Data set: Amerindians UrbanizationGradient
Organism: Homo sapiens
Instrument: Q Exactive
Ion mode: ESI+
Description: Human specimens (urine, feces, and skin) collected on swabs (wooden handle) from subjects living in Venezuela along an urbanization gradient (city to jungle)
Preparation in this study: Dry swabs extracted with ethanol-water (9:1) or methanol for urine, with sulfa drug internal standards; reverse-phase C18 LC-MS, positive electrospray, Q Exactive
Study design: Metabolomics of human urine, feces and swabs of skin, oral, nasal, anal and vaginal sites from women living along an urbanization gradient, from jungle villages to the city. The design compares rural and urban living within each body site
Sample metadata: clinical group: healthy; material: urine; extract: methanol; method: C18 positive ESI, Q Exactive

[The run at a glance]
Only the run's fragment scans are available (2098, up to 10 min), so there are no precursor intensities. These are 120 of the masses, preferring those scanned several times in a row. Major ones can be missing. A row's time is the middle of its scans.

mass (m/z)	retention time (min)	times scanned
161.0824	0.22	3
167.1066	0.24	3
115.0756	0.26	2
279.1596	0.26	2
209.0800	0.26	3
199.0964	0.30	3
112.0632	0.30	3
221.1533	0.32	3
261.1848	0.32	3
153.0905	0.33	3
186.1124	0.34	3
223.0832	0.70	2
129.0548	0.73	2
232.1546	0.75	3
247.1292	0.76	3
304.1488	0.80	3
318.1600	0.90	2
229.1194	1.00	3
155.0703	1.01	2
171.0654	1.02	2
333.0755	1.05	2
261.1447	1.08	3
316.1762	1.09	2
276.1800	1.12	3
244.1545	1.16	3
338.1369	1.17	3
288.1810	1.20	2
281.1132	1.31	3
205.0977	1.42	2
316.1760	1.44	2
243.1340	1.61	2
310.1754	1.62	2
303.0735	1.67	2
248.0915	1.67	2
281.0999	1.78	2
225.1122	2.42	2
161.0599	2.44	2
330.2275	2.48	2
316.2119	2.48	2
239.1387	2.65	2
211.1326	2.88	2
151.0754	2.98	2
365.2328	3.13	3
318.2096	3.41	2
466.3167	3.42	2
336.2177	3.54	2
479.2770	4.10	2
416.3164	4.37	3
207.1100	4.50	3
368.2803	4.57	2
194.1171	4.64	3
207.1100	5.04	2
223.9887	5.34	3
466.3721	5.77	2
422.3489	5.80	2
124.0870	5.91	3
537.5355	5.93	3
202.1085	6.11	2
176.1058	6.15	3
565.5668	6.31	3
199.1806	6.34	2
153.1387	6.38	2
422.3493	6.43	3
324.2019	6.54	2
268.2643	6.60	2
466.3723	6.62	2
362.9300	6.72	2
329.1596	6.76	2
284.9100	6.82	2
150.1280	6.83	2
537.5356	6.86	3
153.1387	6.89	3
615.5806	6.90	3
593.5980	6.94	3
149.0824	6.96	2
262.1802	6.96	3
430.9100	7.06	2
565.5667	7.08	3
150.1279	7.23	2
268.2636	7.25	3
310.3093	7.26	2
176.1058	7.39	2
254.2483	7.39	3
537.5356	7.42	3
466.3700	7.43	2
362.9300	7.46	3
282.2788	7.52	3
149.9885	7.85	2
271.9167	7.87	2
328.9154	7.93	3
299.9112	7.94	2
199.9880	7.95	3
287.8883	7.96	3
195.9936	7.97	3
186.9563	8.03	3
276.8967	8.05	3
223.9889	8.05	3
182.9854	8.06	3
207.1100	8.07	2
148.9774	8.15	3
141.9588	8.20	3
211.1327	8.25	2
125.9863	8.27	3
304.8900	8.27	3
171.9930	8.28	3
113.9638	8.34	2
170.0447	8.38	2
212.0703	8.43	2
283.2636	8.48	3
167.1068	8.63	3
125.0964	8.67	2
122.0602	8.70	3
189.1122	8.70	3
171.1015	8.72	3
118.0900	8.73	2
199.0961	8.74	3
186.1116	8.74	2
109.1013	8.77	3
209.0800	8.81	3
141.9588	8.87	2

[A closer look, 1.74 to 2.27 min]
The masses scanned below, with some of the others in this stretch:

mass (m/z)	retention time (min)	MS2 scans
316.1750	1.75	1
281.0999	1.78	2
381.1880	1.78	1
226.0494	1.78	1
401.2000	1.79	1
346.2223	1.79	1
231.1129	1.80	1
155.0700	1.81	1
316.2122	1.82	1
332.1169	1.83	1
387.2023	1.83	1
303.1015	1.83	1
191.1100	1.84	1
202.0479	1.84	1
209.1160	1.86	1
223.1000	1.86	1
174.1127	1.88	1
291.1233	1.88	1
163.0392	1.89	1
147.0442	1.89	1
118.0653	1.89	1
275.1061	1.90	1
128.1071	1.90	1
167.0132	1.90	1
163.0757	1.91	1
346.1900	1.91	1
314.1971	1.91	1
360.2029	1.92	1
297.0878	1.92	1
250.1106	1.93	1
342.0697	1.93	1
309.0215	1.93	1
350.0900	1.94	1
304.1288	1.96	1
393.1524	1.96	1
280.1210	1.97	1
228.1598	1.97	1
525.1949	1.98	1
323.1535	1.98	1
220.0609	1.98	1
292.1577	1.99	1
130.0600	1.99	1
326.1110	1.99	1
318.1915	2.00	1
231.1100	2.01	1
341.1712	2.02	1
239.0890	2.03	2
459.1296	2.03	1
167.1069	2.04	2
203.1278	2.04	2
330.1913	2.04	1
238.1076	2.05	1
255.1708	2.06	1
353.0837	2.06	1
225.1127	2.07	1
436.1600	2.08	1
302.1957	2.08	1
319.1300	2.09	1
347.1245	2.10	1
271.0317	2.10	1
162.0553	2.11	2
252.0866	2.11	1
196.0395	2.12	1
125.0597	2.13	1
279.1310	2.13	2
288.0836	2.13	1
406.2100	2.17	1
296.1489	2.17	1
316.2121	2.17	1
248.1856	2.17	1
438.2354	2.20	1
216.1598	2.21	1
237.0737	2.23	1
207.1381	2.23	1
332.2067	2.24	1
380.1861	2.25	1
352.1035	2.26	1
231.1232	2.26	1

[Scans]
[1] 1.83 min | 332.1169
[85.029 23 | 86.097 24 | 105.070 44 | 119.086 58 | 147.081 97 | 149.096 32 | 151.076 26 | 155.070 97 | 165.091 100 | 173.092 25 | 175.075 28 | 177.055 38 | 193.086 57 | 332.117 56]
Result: Ion C14H22NO6S+, likely [M+H]+ of C14H21NO6S; structure open. (p = 0.81). Class: Carboxylic acids and derivatives.
Fragment ions: 85.029 C4H5O2+; 86.097 C5H12N+; 105.070 C8H9+; 119.086 C9H11+; 147.081 C10H11O+; 149.096 C10H13O+; 151.076 C9H11O2+; 155.070 C8H11O3+; 165.091 C10H13O2+; 175.075 C11H11O2+; 177.055 C10H9O3+; 193.086 C11H13O3+; 332.117 C14H22NO6S+ (precursor)

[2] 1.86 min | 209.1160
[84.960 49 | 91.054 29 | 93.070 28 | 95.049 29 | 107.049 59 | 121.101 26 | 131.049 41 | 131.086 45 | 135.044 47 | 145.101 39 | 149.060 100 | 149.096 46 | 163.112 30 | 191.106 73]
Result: Precursor loses H2O to 191.106. By mass alone: 149.096 C10H13O+, 145.101 C11H13+, 131.086 C10H11+, 121.101 C9H13+, 93.070 C7H9+, 91.054 C7H7+. No formula scored well. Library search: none.

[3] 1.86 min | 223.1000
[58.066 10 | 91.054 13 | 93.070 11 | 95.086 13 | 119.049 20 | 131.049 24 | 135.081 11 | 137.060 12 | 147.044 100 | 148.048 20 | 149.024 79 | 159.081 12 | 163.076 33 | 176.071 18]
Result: Best ion formula, uncertain: C9H19O4S+. This spectrum alone may not be enough to confirm it. Some main peaks are unassigned, so the spectrum may be mixed.

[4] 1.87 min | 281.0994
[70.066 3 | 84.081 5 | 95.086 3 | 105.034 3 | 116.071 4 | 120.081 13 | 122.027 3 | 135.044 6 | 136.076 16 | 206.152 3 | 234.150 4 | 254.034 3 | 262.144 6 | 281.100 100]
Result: By mass alone: 120.081 C8H10N+, 116.071 C5H10NO2+, 95.086 C7H11+, 84.081 C5H10N+, 70.066 C4H8N+. No formula scored well. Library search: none.

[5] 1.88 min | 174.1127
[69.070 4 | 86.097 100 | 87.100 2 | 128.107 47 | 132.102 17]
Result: Tentatively N-acetyl-l-leucine, CC(=O)NC(CC(C)C)C(=O)O or a related isomer (C8H15NO3, [M+H]+). (p = 0.63). Class: Carboxylic acids and derivatives.
Fragment ions: 86.097 C5H12N+ (C3H4O3 lost); 128.107 C7H14NO+ (CH2O2 lost); 132.102 C6H14NO2+ (C2H2O lost)

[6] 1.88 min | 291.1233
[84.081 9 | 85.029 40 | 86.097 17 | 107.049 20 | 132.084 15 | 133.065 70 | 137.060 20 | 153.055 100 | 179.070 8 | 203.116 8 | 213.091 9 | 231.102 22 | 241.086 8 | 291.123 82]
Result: Precursor loses C2H4O2 to 231.102. By mass alone: 153.055 C8H9O3+, 86.097 C5H12N+, 85.029 C4H5O2+, 84.081 C5H10N+. No formula scored well. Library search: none.

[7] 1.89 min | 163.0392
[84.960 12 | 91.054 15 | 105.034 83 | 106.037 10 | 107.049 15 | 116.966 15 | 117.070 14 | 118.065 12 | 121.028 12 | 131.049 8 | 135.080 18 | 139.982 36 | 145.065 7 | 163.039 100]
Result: Ion C9H7O3+, likely [M+H]+ of C9H6O3; structure open. This scan alone may not settle the call. (p = 0.88).
Fragment ions: 91.054 C7H7+ (C2O3 lost); 105.034 C7H5O+ (C2H2O2 lost); 107.049 C7H7O+ (C2O2 lost); 121.028 C7H5O2+ (C2H2O lost); 163.039 C9H7O3+ (precursor)

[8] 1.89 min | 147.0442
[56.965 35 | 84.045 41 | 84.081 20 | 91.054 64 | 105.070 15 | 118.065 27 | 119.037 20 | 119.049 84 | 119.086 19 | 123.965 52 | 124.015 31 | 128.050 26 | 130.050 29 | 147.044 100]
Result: Precursor loses CO to 119.049. By mass alone: 91.054 C7H7+, 84.081 C5H10N+, 84.045 C4H6NO+. No formula scored well. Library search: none.

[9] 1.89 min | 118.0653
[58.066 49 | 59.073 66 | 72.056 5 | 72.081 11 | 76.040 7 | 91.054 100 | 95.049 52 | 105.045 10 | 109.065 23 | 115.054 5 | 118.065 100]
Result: The ion is C8H8N+.

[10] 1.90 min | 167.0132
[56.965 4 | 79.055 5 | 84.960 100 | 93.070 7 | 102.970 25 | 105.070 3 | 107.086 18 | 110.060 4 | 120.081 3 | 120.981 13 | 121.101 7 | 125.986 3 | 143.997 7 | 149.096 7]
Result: Reads as inorganic or metal-containing ion. (p = 0.80)

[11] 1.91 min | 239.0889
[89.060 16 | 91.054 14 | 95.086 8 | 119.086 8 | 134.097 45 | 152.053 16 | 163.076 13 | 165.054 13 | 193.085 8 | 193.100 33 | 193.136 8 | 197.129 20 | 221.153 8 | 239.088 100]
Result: By mass alone: 134.097 C9H12N+, 95.086 C7H11+, 89.060 C4H9O2+. No formula scored well. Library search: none.

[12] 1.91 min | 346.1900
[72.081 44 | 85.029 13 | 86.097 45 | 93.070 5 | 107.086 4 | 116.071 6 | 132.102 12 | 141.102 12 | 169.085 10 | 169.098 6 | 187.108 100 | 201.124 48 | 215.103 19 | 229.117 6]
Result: By mass alone: 132.102 C6H14NO2+, 116.071 C5H10NO2+, 93.070 C7H9+, 86.097 C5H12N+, 85.029 C4H5O2+, 72.081 C4H10N+. No formula scored well. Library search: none.

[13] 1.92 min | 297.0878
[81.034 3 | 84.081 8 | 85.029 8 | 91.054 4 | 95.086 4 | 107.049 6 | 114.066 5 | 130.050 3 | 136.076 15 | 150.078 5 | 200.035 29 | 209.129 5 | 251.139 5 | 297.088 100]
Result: Ion C11H18N2NaO4S+, likely [M+Na]+ of C11H18N2O4S; structure open. (p = 0.91). Class: Carboxylic acids and derivatives. Another ion of the same compound would help confirm this.
Fragment ions: 81.034 C5H5O+; 84.081 C5H10N+; 85.029 C4H5O2+; 91.054 C7H7+; 95.086 C7H11+; 107.049 C7H7O+; 130.050 C5H8NO3+; 136.076 C8H10NO+; 150.078 C8H10N2O+•; 200.035 C6H11NNaO3S+ (C5H7NO lost); 209.129 C11H17N2O2+ (HNaO2S lost); 297.088 C11H18N2NaO4S+ (precursor)

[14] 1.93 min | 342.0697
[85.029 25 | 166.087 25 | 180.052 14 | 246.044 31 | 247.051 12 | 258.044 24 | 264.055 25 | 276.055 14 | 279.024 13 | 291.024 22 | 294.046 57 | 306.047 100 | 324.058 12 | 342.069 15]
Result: Precursor loses H2O to 324.058. By mass alone: 85.029 C4H5O2+. No formula scored well. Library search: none.

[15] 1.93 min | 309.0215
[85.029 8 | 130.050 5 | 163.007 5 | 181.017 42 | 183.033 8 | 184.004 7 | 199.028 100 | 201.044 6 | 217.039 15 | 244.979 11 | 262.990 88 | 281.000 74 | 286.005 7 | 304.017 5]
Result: Probably not a sample metabolite as such: calcium adduct ion, CaC11H13N2O4S+. (p = 0.67)

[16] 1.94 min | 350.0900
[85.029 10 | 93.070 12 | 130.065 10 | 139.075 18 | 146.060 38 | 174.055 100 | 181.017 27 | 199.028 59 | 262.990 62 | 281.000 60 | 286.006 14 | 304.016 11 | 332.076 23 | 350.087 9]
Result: Ion C16H16NO8+, likely [M+H]+ of C16H15NO8; structure open.

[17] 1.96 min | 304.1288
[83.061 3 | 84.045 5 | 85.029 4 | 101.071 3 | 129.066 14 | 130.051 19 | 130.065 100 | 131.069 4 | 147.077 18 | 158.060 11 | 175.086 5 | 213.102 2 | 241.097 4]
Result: [M+H]+ of C15H17N3O4, probably indol-3-ylacetylglutamine, NC(=O)CCC(NC(=O)Cc1c[nH]c2ccccc12)C(=O)O. (p = 0.72). Class: Carboxylic acids and derivatives.
Fragment ions: 84.045 C4H6NO+; 129.066 C5H9N2O2+; 130.051 C5H8NO3+; 130.065 C9H8N+ indolylmethyl (quinolinium); 147.077 C5H11N2O3+; 158.060 C10H8NO+; 175.086 C10H11N2O+; 241.097 C14H13N2O2+ (CH5NO2 lost)
Chance of each structure for C15H17N3O4 [M+H]+: indol-3-ylacetylglutamine, NC(=O)CCC(NC(=O)Cc1c[nH]c2ccccc12)C(=O)O: 72%; none of these: 28%

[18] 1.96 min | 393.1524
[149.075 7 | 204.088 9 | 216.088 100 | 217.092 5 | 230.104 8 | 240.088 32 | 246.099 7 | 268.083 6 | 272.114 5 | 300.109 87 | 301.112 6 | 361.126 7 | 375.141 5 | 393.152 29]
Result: Tentatively COC(=O)NC(C(=O)OC)C(O)Cc1c(C)nc2n(C)c3nc[nH]c3c(=O)n12 (C16H20N6O6, [M+H]+). (p = 0.67). Class: Carboxylic acids and derivatives.
Fragment ions: 204.088 C9H10N5O+; 216.088 C10H10N5O+; 230.104 C11H12N5O+; 300.109 C14H14N5O3+ (C2H7NO3 lost); 361.126 C15H17N6O5+ (CH4O lost); 375.141 C16H19N6O5+ (H2O lost); 393.152 C16H21N6O6+ (precursor)
Chance of each structure for C16H20N6O6 [M+H]+: COC(=O)NC(C(=O)OC)C(O)Cc1c(C)nc2n(C)c3nc[nH]c3c(=O)n12: 67%; COC(=O)NC(CC(O)c1c(C)nc2n(C)c3nc[nH]c3c(=O)n12)C(=O)OC (in silico): 3%; none of these: 30%

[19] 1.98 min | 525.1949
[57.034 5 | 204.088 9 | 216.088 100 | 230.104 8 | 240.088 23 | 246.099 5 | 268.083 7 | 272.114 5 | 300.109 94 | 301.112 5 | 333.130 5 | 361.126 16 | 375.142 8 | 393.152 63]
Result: Tentatively COC(=O)NC(C(=O)OC)C(O)Cc1c(C)nc2n(C)c3c(ncn3C3OC(CO)C(O)C3O)c(=O)n12 (C21H28N6O10, [M+H]+). (p = 0.59). Class: Purine nucleosides.
Fragment ions: 57.034 C3H5O+; 204.088 C9H10N5O+; 216.088 C10H10N5O+; 230.104 C11H12N5O+; 393.152 C16H21N6O6+
Chance of each structure for C21H28N6O10 [M+H]+: COC(=O)NC(C(=O)OC)C(O)Cc1c(C)nc2n(C)c3c(ncn3C3OC(CO)C(O)C3O)c(=O)n12: 59%; none of these: 41%

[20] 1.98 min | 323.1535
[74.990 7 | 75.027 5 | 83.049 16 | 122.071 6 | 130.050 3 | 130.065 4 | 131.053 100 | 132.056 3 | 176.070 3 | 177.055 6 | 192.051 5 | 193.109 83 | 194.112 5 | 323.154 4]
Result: By mass alone: 122.071 C6H8N3+, 83.049 C5H7O+. Ranked ion formulas (unconfirmed): C15H23N4O2S+ 0.14. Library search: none.

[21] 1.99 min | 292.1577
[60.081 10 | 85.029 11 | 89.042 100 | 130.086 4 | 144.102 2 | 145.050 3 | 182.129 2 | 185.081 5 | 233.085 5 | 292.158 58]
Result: Best ion formula, uncertain: C13H26NO4S+. This scan alone may not settle the call. (p = 0.76).
Fragment ions: 60.081 C3H10N+; 85.029 C4H5O2+; 89.042 C4H9S+; 185.081 C9H13O4+; 233.085 C10H17O4S+ (C3H9N lost); 292.158 C13H26NO4S+ (precursor)

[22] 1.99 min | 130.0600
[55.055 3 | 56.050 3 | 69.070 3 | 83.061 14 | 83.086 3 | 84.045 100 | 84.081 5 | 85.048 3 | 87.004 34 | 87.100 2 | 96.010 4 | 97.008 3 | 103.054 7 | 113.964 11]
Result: By mass alone: 84.045 C4H6NO+, 83.061 C4H7N2+. No formula scored well. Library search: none.

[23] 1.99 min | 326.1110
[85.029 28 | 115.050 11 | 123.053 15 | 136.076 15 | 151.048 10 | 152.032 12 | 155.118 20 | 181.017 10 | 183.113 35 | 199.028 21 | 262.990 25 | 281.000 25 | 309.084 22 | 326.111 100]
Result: Elutes with scan 17, and together they fit one molecule, C15H17N3O4, as [M+H]+ there and [M+Na]+ here. That would make the ion C15H17N3NaO4+.
Fragment ions: 85.029 C4H5O2+; 115.050 C4H7N2O2+; 123.053 C4H8N2NaO+; 136.076 C8H10NO+; 151.048 C5H8N2NaO2+; 152.032 C5H7NNaO3+; 183.113 C9H15N2O2+; 309.084 C15H14N2NaO4+ (NH3 lost); 326.111 C15H17N3NaO4+ (precursor)
Chance of each structure for C15H17N3O4 [M+Na]+: indol-3-ylacetylglutamine, NC(=O)CCC(NC(=O)Cc1c[nH]c2ccccc12)C(=O)O: 32%; none of these: 68%

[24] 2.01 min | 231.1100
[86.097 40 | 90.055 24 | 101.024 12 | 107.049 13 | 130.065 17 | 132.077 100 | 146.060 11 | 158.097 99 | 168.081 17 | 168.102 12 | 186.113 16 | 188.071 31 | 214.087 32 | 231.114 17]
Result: Best ion formula, uncertain: C13H15N2O2+. (p = 0.90).
Fragment ions: 90.055 C3H8NO2+; 107.049 C7H7O+; 130.065 C9H8N+; 146.060 C9H8NO+ (C4H7NO lost); 158.097 C11H12N+ (C2H3NO2 lost); 168.081 C12H10N+ (CH5NO2 lost); 188.071 C11H10NO2+ (C2H5N lost); 214.087 C13H12NO2+ (NH3 lost); 231.114 C13H15N2O2+ (precursor)

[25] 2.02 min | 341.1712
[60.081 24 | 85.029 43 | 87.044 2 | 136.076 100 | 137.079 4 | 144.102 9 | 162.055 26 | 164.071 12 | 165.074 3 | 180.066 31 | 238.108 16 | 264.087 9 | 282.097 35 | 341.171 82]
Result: Best ion formula, uncertain: C16H25N2O6+. (p = 0.66).
Fragment ions: 60.081 C3H10N+; 85.029 C4H5O2+; 136.076 C8H10NO+; 144.102 C7H14NO2+; 162.055 C9H8NO2+; 164.071 C9H10NO2+; 180.066 C9H10NO3+; 238.108 C12H16NO4+; 264.087 C13H14NO5+; 282.097 C13H16NO6+ (C3H9N lost); 341.171 C16H25N2O6+ (precursor)

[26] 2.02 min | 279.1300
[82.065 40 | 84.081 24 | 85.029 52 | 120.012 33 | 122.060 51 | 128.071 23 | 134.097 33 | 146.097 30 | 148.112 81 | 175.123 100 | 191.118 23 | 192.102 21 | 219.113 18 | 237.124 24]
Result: By mass alone: 148.112 C10H14N+, 134.097 C9H12N+, 85.029 C4H5O2+, 84.081 C5H10N+, 82.065 C5H8N+. No formula scored well. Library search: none.

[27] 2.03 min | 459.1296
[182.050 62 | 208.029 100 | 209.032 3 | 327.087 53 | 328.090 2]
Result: [M+H]+ of C16H22N6O8S, probably CSc1nc(NC(=O)NC(C(=O)O)C(C)O)c2ncn(C3OC(CO)C(O)C3O)c2n1. (p = 0.74). Class: Purine nucleosides.
Fragment ions: 182.050 C6H8N5S+; 208.029 C7H6N5OS+; 327.087 C11H15N6O4S+
Chance of each structure for C16H22N6O8S [M+H]+: CSc1nc(NC(=O)NC(C(=O)O)C(C)O)c2ncn(C3OC(CO)C(O)C3O)c2n1: 74%; none of these: 26%

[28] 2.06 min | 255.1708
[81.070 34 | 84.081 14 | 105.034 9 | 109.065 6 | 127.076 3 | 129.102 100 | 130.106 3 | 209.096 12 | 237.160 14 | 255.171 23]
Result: Ion C13H23N2O3+, likely [M+H]+ of C13H22N2O3; structure open. (p = 0.73).
Fragment ions: 81.070 C6H9+; 84.081 C5H10N+; 105.034 C7H5O+; 109.065 C7H9O+; 129.102 C6H13N2O+; 237.160 C13H21N2O2+ (H2O lost); 255.171 C13H23N2O3+ (precursor)

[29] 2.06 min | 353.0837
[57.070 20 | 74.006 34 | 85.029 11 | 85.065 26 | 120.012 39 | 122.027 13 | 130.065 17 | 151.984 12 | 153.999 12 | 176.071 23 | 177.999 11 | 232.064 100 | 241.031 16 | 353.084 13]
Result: Ion C12H21N2O6S2+, likely [M+H]+ of C12H20N2O6S2; structure open. (p = 0.94). Class: Carboxylic acids and derivatives.
Fragment ions: 57.070 C4H9+; 74.006 C2H4NS+; 85.029 C4H5O2+; 85.065 C5H9O+; 120.012 C3H6NO2S+; 122.027 C3H8NO2S+; 130.065 C9H8N+; 151.984 C3H6NO2S2+; 153.999 C3H8NO2S2+; 176.071 C10H10NO2+; 177.999 C5H8NO2S2+; 232.064 C9H14NO4S+; 241.031 C6H13N2O4S2+; 353.084 C12H21N2O6S2+ (precursor)

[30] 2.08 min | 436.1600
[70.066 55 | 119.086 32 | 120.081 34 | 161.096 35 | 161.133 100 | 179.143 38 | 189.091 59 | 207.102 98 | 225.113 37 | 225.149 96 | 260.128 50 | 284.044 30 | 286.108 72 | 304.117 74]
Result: Best ion formula, uncertain: C21H26NO9+. (p = 0.78).
Fragment ions: 70.066 C4H8N+; 119.086 C9H11+; 120.081 C8H10N+; 161.096 C11H13O+; 161.133 C12H17+; 179.143 C12H19O+; 189.091 C12H13O2+; 207.102 C12H15O3+; 225.113 C12H17O4+; 225.149 C13H21O3+; 260.128 C15H18NO3+; 286.108 C16H16NO4+; 304.117 C16H18NO5+

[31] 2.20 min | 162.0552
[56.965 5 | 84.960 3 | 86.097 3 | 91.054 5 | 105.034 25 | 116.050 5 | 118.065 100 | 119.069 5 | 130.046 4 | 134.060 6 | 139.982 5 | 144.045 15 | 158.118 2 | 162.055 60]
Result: Tentatively Indole-3-carboxylic acid, O=C(O)c1c[nH]c2ccccc12 or a related isomer (C9H7NO2, [M+H]+). (p = 0.52). Class: Indoles and derivatives.
Fragment ions: 91.054 C7H7+ (C2HNO2 lost); 105.034 C7H5O+ (C2H3NO lost); 116.050 C8H6N+ (CH2O2 lost); 118.065 C8H8N+ (CO2 lost); 134.060 C8H8NO+ (CO lost); 144.045 C9H6NO+ (H2O lost); 162.055 C9H8NO2+ (precursor)

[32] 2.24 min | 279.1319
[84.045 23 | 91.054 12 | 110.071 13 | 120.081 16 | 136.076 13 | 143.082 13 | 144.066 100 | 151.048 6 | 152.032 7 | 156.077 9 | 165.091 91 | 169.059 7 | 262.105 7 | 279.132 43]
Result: Ion C12H20N2NaO4+, likely [M+Na]+ of C12H20N2O4; structure open. (p = 0.96). Class: Carboxylic acids and derivatives.
Fragment ions: 84.045 C4H6NO+; 91.054 C7H7+; 120.081 C8H10N+; 136.076 C8H10NO+; 143.082 C6H11N2O2+; 144.066 C6H10NO3+; 151.048 C5H8N2NaO2+; 152.032 C5H7NNaO3+; 165.091 C10H13O2+; 169.059 C5H10N2NaO3+; 262.105 C12H17NNaO4+ (NH3 lost); 279.132 C12H20N2NaO4+ (precursor)

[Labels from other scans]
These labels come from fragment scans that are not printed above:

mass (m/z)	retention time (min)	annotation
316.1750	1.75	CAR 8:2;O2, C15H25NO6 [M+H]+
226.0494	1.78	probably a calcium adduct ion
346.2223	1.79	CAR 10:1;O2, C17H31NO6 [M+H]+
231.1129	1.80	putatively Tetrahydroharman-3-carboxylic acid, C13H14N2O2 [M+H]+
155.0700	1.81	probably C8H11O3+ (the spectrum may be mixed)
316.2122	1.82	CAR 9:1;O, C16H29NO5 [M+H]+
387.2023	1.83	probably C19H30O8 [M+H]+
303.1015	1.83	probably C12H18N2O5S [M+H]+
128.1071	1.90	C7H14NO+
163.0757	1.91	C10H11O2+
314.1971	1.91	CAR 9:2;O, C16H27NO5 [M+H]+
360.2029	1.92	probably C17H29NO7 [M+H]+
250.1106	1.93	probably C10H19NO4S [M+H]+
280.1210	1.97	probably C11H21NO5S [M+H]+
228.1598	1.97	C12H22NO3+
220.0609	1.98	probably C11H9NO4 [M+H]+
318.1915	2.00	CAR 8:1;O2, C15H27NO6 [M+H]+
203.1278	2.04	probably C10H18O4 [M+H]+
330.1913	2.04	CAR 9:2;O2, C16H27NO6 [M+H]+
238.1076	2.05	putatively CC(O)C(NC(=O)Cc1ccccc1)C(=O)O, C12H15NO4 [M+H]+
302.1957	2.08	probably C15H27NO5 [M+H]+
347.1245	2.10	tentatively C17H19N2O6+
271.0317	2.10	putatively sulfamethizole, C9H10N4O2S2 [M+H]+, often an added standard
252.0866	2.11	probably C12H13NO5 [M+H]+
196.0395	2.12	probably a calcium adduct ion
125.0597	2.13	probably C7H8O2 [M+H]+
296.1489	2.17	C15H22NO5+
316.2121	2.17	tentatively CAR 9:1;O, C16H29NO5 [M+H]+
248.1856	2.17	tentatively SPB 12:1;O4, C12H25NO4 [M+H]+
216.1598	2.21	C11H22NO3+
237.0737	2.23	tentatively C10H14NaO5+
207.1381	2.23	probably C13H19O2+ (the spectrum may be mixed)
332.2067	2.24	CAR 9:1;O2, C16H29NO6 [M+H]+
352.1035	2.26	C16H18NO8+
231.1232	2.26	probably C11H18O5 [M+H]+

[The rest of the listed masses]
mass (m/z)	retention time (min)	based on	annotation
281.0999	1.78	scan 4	not assigned
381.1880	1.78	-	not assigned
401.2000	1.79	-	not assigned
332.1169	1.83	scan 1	probably C14H21NO6S [M+H]+
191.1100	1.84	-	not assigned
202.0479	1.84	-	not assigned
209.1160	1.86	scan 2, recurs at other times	not assigned (perhaps background, or a peak's tail)
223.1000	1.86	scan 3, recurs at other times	tentatively C9H19O4S+ (the spectrum may be mixed) (perhaps background, or a peak's tail)
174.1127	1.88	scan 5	tentatively N-acetyl-l-leucine or an isomer, C8H15NO3 [M+H]+
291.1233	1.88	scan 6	not assigned
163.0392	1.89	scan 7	probably C9H6O3 [M+H]+
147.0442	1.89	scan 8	not assigned
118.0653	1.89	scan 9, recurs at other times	probably C8H8N+ (perhaps background, or a peak's tail)
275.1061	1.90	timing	probably [M+H]+ of the molecule that gives 297.0878 (C11H18N2O4S)
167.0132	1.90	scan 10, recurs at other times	probably an inorganic or metal-containing ion (perhaps background, or a peak's tail)
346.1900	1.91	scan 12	not assigned
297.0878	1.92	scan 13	probably C11H18N2O4S [M+Na]+
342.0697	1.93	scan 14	not assigned
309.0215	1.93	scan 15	probably a calcium adduct ion
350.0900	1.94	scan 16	probably C16H15NO8 [M+H]+
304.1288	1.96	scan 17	likely indol-3-ylacetylglutamine, C15H17N3O4 [M+H]+
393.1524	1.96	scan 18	tentatively COC(=O)NC(C(=O)OC)C(O)Cc1c(C)nc2n(C)c3nc[nH]c3c(=O)n12, C16H20N6O6 [M+H]+
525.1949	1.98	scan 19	tentatively COC(=O)NC(C(=O)OC)C(O)Cc1c(C)nc2n(C)c3c(ncn3C3OC(CO)C(O)C3O)c(=O)n12, C21H28N6O10 [M+H]+
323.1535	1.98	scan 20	not assigned
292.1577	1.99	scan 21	tentatively C13H26NO4S+
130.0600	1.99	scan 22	not assigned
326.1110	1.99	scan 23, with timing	probably [M+Na]+ of the molecule that gives 304.1288 (likely indol-3-ylacetylglutamine)
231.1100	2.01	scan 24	tentatively C13H15N2O2+
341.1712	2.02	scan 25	tentatively C16H25N2O6+
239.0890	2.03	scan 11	not assigned
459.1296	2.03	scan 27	likely CSc1nc(NC(=O)NC(C(=O)O)C(C)O)c2ncn(C3OC(CO)C(O)C3O)c2n1, C16H22N6O8S [M+H]+
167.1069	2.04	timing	probably [M+H-2H2O]+ of the molecule that gives 203.1278 (C10H18O4)
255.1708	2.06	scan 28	probably C13H22N2O3 [M+H]+
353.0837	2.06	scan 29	probably C12H20N2O6S2 [M+H]+
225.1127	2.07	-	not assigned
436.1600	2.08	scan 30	tentatively C21H26NO9+
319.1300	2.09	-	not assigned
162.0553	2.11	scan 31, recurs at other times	tentatively Indole-3-carboxylic acid or an isomer, C9H7NO2 [M+H]+ (perhaps background, or a peak's tail)
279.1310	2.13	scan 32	probably C12H20N2O4 [M+Na]+
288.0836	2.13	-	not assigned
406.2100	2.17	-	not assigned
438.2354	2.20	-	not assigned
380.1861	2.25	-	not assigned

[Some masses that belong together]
- At 1.92 min, 2 masses probably come from one molecule, C11H18N2O4S: 297.0878 [M+Na]+ and 275.1061 [M+H]+.
- At 1.96 min, 2 masses probably come from one molecule, likely indol-3-ylacetylglutamine (C15H17N3O4): 304.1288 [M+H]+ and 326.1110 [M+Na]+.
- At 2.04 min, 2 masses probably come from one molecule, C10H18O4: 203.1278 [M+H]+ and 167.1069 [M+H-2H2O]+.